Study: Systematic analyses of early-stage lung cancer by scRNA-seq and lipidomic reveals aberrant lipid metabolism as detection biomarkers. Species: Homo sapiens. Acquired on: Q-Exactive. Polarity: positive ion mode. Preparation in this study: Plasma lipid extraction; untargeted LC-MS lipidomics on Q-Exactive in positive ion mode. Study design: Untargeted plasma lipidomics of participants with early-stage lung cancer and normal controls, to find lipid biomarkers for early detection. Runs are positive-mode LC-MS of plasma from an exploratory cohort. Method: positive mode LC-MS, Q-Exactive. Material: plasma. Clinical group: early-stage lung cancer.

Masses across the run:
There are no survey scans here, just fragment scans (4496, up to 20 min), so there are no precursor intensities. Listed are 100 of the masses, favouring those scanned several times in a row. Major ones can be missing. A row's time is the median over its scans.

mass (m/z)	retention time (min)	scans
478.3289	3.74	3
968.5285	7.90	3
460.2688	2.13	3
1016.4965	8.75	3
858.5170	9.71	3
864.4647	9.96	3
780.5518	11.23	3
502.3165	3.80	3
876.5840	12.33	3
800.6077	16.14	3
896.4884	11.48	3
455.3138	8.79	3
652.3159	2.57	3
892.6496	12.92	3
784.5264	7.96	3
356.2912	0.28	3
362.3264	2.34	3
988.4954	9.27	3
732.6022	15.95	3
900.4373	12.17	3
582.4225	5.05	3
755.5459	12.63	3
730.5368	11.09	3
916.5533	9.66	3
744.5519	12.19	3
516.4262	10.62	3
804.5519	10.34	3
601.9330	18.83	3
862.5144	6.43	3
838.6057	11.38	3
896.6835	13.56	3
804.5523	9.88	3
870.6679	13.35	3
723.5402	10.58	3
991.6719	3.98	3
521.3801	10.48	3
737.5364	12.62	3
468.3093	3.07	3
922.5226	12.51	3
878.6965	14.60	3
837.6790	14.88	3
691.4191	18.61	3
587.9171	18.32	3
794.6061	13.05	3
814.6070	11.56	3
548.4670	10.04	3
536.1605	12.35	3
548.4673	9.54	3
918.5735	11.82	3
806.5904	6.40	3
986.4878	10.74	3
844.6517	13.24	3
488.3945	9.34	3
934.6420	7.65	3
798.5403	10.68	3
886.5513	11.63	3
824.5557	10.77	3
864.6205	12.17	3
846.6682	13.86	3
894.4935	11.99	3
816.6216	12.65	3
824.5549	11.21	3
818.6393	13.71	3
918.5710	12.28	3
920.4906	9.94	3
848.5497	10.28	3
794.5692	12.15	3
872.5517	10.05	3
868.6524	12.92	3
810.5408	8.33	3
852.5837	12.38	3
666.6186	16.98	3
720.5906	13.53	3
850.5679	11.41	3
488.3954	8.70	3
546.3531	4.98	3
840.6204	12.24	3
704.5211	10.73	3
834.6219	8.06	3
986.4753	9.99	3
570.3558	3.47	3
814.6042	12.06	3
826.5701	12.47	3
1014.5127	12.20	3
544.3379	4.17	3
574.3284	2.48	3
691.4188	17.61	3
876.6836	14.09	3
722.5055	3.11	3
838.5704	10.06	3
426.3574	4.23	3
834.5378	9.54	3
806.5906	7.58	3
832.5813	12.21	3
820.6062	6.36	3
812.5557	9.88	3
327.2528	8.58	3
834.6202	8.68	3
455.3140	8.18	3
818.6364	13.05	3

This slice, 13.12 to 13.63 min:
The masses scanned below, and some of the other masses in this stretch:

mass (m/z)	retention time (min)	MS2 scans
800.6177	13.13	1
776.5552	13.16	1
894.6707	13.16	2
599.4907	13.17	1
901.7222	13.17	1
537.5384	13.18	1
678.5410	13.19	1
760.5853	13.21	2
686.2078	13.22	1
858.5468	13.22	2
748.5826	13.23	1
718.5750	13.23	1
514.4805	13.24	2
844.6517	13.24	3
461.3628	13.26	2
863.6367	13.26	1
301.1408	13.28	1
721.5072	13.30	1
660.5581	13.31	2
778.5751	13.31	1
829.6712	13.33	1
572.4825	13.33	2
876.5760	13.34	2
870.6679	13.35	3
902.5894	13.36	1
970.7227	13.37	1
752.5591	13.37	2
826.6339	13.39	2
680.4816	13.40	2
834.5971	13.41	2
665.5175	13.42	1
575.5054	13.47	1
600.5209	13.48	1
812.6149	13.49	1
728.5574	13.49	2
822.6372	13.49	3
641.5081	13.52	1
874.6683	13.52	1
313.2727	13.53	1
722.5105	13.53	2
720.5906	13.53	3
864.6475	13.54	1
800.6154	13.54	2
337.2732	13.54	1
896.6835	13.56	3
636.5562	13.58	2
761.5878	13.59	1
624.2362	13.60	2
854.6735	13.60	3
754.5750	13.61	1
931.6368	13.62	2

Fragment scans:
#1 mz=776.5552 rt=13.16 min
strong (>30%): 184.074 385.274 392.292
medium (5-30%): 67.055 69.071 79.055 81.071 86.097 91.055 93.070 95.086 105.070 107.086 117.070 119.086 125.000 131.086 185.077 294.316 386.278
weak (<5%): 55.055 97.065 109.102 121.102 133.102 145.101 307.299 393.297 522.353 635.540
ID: Best ion formula, uncertain: C45H79NO7P+.
Peak assignments: m/z 55.055 C4H7+; m/z 67.055 C5H7+; m/z 69.071 C5H9+; m/z 79.055 C6H7+; m/z 81.071 C6H9+; m/z 86.097 C5H12N+; m/z 91.055 C7H7+; m/z 93.070 C7H9+; m/z 95.086 C7H11+; m/z 97.065 C6H9O+; m/z 105.070 C8H9+; m/z 107.086 C8H11+; m/z 109.102 C8H13+; m/z 117.070 C9H9+; m/z 119.086 C9H11+; m/z 121.102 C9H13+; m/z 125.000 C2H6O4P+; m/z 131.086 C10H11+; m/z 133.102 C10H13+; m/z 145.101 C11H13+; m/z 184.074 C5H15NO4P+; m/z 294.316 C20H40N+; m/z 307.299 C21H39O+; m/z 392.292 C20H43NO4P+

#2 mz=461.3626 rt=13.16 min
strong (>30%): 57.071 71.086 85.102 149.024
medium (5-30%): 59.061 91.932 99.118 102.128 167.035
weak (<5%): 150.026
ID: Tentatively CC(C)CCCCCCCCOC(=O)c1ccccc1C(=O)OCCCCCCCC(C)C or a related isomer (C29H48O4, [M+H]+).
Structure candidates for C29H48O4 [M+H]+, most likely first: CC(C)CCCCCCCCOC(=O)c1ccccc1C(=O)OCCCCCCCC(C)C 0.11; 1-O-decyl 2-O-undecyl benzene-1,2-dicarboxylate, CCCCCCCCCCCOC(=O)c1ccccc1C(=O)OCCCCCCCCCC 0.08; CC(C)CCCCCCCCCCOC(=O)c1ccccc1C(=O)OCCCCCC(C)C 0.05; 1-O-decyl 2-O-(9-methyldecyl) benzene-1,2-dicarboxylate, CCCCCCCCCCOC(=O)c1ccccc1C(=O)OCCCCCCCCC(C)C 0.04; 2-O-(8-methylnonyl) 1-O-undecyl benzene-1,2-dicarboxylate, CCCCCCCCCCCOC(=O)c1ccccc1C(=O)OCCCCCCCC(C)C 0.03; other 0.69
Peak assignments: m/z 57.071 C4H9+; m/z 71.086 C5H11+; m/z 85.102 C6H13+; m/z 99.118 C7H15+; m/z 149.024 C8H5O3+; m/z 167.035 C8H7O4+

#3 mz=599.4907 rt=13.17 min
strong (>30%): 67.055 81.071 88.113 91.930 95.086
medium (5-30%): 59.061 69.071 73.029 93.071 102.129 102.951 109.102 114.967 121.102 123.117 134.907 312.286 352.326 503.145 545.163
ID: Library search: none. No formula scored well. Low-mass fragments fit 123.117 C9H15+, 121.102 C9H13+, 109.102 C8H13+, 102.129 C6H16N+, 95.086 C7H11+, 93.071 C7H9+, 88.113 C5H14N+, 81.071 C6H9+, 73.029 C3H5O2+, 69.071 C5H9+, 67.055 C5H7+, 59.061 C2H7N2+.

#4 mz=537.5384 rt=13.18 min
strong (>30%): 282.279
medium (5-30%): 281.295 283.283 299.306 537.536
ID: Likely N-[2-(hexadecanoylamino)ethyl]hexadecanamide, CCCCCCCCCCCCCCCC(=O)NCCNC(=O)CCCCCCCCCCCCCCC or a close isomer (C34H68N2O2, [M+H]+).
Peak assignments: m/z 281.295 C18H37N2+; m/z 282.279 C18H36NO+; m/z 299.306 C18H39N2O+; m/z 537.536 C34H69N2O2+ (precursor)

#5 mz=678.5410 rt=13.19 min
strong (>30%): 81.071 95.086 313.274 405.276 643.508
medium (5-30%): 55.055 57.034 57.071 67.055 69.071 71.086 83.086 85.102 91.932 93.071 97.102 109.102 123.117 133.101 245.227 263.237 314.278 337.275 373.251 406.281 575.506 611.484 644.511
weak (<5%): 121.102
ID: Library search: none. No formula scored well. Losses from the precursor: H2O + NH3 to 643.508. Low-mass fragments fit 123.117 C9H15+, 109.102 C8H13+, 97.102 C7H13+, 95.086 C7H11+, 93.071 C7H9+, 85.102 C6H13+, 83.086 C6H11+, 81.071 C6H9+, 71.086 C5H11+, 69.071 C5H9+, 67.055 C5H7+, 57.071 C4H9+, 57.034 C3H5O+, 55.055 C4H7+.

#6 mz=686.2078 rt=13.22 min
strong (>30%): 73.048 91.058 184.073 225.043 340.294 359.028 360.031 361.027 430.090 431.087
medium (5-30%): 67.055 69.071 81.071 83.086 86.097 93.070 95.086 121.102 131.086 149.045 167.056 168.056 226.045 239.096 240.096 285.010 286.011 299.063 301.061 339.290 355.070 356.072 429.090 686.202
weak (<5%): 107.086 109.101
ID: Reads as siloxane background ion. This scan alone may not settle the call.

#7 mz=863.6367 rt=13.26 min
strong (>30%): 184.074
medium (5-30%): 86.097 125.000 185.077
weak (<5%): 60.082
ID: Tentatively the lipid PC 42:6 (C50H88NO8P, [M+H]+). The selected precursor is its M+1 isotope peak.

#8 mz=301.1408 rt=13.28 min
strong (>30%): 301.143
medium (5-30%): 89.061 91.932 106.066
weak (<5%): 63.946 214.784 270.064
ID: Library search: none. No formula scored well. Low-mass fragments fit 106.066 C7H8N+, 89.061 C4H9O2+.

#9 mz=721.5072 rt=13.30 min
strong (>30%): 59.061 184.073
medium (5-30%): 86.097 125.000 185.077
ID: Best ion formula, uncertain: C44H70N2O4P+. This ion alone may not settle the call.
Peak assignments: m/z 59.061 C2H7N2+; m/z 86.097 C5H12N+; m/z 184.073 C5H15NO4P+

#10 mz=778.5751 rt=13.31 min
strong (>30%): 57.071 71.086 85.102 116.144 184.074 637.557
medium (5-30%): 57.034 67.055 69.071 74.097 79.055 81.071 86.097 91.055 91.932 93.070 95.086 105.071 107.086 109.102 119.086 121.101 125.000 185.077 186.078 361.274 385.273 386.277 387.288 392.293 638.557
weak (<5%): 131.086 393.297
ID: Best ion formula, uncertain: C45H81NO7P+. This scan alone may not settle the call.
Peak assignments: m/z 57.034 C3H5O+; m/z 57.071 C4H9+; m/z 67.055 C5H7+; m/z 69.071 C5H9+; m/z 71.086 C5H11+; m/z 74.097 C4H12N+; m/z 79.055 C6H7+; m/z 81.071 C6H9+; m/z 85.102 C6H13+; m/z 86.097 C5H12N+; m/z 91.055 C7H7+; m/z 93.070 C7H9+; m/z 95.086 C7H11+; m/z 105.071 C8H9+; m/z 107.086 C8H11+; m/z 109.102 C8H13+; m/z 116.144 C7H18N+; m/z 119.086 C9H11+; m/z 121.101 C9H13+; m/z 125.000 C2H6O4P+; m/z 131.086 C10H11+; m/z 184.074 C5H15NO4P+; m/z 361.274 C23H37O3+; m/z 387.288 C25H39O3+

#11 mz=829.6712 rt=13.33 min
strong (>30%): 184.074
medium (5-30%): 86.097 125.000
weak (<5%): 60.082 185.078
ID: Best ion formula, uncertain: C47H94N2O7P+.
Peak assignments: m/z 60.082 C3H10N+; m/z 86.097 C5H12N+; m/z 184.074 C5H15NO4P+

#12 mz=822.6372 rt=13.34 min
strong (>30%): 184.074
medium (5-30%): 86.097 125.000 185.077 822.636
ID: Likely the lipid PC O-40:5 (C48H88NO7P, [M+H]+).
Peak assignments: m/z 86.097 C5H12N+; m/z 125.000 C2H6O4P+; m/z 184.074 C5H15NO4P+; m/z 822.636 C48H89NO7P+ (precursor)

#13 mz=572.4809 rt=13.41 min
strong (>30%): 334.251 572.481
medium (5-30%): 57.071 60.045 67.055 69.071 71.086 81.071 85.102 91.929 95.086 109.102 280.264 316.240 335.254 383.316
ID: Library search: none. Ranked ion formulas (unconfirmed): C33H67NO4P+ 0.15. Low-mass fragments fit 109.102 C8H13+, 95.086 C7H11+, 85.102 C6H13+, 81.071 C6H9+, 71.086 C5H11+, 69.071 C5H9+, 67.055 C5H7+, 60.045 C2H6NO+, 57.071 C4H9+.

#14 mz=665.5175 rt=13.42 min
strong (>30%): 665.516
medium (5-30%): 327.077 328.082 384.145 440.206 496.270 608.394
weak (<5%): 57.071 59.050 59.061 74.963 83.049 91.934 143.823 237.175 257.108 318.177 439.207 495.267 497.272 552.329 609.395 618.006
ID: Best ion formula, uncertain: C41H70NaO5+. This ion alone may not settle the call.

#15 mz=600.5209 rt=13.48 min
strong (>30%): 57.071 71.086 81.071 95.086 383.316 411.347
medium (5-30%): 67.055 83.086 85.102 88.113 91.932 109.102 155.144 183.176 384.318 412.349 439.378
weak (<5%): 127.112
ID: The ion is C35H70NO6+.
Peak assignments: m/z 57.071 C4H9+; m/z 67.055 C5H7+; m/z 71.086 C5H11+; m/z 81.071 C6H9+; m/z 83.086 C6H11+; m/z 85.102 C6H13+; m/z 95.086 C7H11+; m/z 109.102 C8H13+; m/z 127.112 C8H15O+; m/z 155.144 C10H19O+; m/z 183.176 C12H23O+; m/z 383.316 C23H43O4+; m/z 411.347 C25H47O4+; m/z 439.378 C27H51O4+

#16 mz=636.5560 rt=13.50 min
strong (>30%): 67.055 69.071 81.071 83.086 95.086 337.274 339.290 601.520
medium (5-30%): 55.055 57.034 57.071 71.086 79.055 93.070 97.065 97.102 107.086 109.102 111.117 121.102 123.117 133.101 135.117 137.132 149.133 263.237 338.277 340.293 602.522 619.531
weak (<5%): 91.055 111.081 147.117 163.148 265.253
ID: Level 3: DG 18:1_18:2 | C39H70O5 | [M+NH4]+. Chain lengths come from the fragments; sn-positions and double-bond positions are open.
Peak assignments: m/z 55.055 C4H7+; m/z 57.034 C3H5O+; m/z 57.071 C4H9+; m/z 67.055 C5H7+; m/z 69.071 C5H9+; m/z 71.086 C5H11+; m/z 79.055 C6H7+; m/z 81.071 C6H9+; m/z 83.086 C6H11+; m/z 91.055 C7H7+; m/z 93.070 C7H9+; m/z 95.086 C7H11+; m/z 97.065 C6H9O+; m/z 97.102 C7H13+; m/z 107.086 C8H11+; m/z 109.102 C8H13+; m/z 111.081 C7H11O+; m/z 111.117 C8H15+; m/z 121.102 C9H13+; m/z 123.117 C9H15+; m/z 133.101 C10H13+; m/z 135.117 C10H15+; m/z 137.132 C10H17+; m/z 147.117 C11H15+; m/z 149.133 C11H17+; m/z 163.148 C12H19+; m/z 263.237 C18H31O+; m/z 265.253 C18H33O+; m/z 337.274 C21H37O3+; m/z 339.290 C21H39O3+; m/z 601.520 C39H69O4+ (loss of H2O + NH3); m/z 619.531 C39H71O5+ (loss of NH3)

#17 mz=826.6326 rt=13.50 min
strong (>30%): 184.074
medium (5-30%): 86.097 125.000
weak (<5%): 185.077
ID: Best ion formula, uncertain: C47H89NO8P+.
Peak assignments: m/z 86.097 C5H12N+; m/z 125.000 C2H6O4P+; m/z 184.074 C5H15NO4P+

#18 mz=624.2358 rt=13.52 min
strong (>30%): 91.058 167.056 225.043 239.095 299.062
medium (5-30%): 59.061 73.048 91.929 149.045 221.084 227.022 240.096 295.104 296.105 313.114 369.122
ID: Reads as siloxane background ion.

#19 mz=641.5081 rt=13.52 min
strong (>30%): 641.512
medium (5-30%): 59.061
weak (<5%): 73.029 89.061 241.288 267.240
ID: Comes out with scan 16, and the two masses fit one molecule, C39H70O5, as [M+NH4]+ there and [M+Na]+ here. So this ion is probably C39H70NaO5+.

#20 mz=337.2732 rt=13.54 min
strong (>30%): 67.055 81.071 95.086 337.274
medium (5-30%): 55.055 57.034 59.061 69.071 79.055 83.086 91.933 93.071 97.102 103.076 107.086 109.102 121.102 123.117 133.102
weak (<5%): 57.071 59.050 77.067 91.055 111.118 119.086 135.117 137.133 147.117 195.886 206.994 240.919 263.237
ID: Tentatively the lipid MG 18:2 (C21H38O4, [M+H-H2O]+).
Peak assignments: m/z 55.055 C4H7+; m/z 57.034 C3H5O+; m/z 57.071 C4H9+; m/z 59.050 C3H7O+; m/z 67.055 C5H7+; m/z 69.071 C5H9+; m/z 79.055 C6H7+; m/z 81.071 C6H9+; m/z 83.086 C6H11+; m/z 91.055 C7H7+; m/z 93.071 C7H9+; m/z 95.086 C7H11+; m/z 97.102 C7H13+; m/z 103.076 C5H11O2+; m/z 107.086 C8H11+; m/z 109.102 C8H13+; m/z 111.118 C8H15+; m/z 119.086 C9H11+; m/z 121.102 C9H13+; m/z 123.117 C9H15+; m/z 133.102 C10H13+; m/z 135.117 C10H15+; m/z 137.133 C10H17+; m/z 147.117 C11H15+; m/z 263.237 C18H31O+ (loss of C3H6O2); m/z 337.274 C21H37O3+ (precursor)

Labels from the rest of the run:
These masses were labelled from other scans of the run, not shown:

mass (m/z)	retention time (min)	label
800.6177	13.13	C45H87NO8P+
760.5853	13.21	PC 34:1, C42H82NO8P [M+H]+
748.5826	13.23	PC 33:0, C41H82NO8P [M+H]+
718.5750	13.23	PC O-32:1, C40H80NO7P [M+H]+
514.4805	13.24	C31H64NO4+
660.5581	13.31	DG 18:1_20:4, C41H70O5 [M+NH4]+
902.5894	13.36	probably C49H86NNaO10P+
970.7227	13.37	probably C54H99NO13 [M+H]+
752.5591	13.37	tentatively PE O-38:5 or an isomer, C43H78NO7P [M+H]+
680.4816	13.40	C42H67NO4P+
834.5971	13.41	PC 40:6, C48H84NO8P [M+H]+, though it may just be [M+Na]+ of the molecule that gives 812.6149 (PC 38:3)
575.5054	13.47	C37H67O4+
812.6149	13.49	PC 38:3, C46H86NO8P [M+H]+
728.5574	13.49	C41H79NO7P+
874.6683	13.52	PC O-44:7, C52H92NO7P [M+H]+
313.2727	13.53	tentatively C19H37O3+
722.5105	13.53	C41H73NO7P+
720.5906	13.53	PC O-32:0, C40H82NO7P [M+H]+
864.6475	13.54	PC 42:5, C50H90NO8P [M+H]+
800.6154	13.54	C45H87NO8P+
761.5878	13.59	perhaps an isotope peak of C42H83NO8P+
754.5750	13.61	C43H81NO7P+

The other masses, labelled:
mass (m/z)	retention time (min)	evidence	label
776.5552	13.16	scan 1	tentatively C45H79NO7P+
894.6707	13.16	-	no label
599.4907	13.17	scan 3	no label
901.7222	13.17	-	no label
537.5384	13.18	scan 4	likely N-[2-(hexadecanoylamino)ethyl]hexadecanamide or an isomer, C34H68N2O2 [M+H]+, usually a lab contaminant
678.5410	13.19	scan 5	no label
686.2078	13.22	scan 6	probably a siloxane background ion
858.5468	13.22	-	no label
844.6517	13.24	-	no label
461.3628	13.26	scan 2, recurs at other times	tentatively CC(C)CCCCCCCCOC(=O)c1ccccc1C(=O)OCCCCCCCC(C)C or an isomer, C29H48O4 [M+H]+, usually a lab contaminant (perhaps background, or a peak's tail)
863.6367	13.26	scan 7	perhaps an isotope peak of C50H89NO8P+
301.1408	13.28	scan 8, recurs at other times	no label (perhaps background, or a peak's tail)
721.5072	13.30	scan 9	tentatively C44H70N2O4P+
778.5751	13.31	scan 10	tentatively C45H81NO7P+
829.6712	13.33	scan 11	tentatively C47H94N2O7P+
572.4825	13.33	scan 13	no label
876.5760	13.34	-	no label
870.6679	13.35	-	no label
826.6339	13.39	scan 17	tentatively C47H89NO8P+
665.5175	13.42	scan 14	tentatively C41H70NaO5+
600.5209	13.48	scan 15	C35H70NO6+
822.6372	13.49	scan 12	likely PC O-40:5, C48H88NO7P [M+H]+
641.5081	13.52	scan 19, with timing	probably [M+Na]+ of the molecule that gives 636.5562 (DG 18:1_18:2)
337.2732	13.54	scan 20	tentatively MG 18:2, C21H38O4 [M+H-H2O]+
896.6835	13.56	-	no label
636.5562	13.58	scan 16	DG 18:1_18:2, C39H70O5 [M+NH4]+
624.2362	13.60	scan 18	probably a siloxane background ion
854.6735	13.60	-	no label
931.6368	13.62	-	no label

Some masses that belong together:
- At 13.58 min, 2 masses probably come from one molecule, DG 18:1_18:2 (C39H70O5): 636.5562 [M+NH4]+ and 641.5081 [M+Na]+.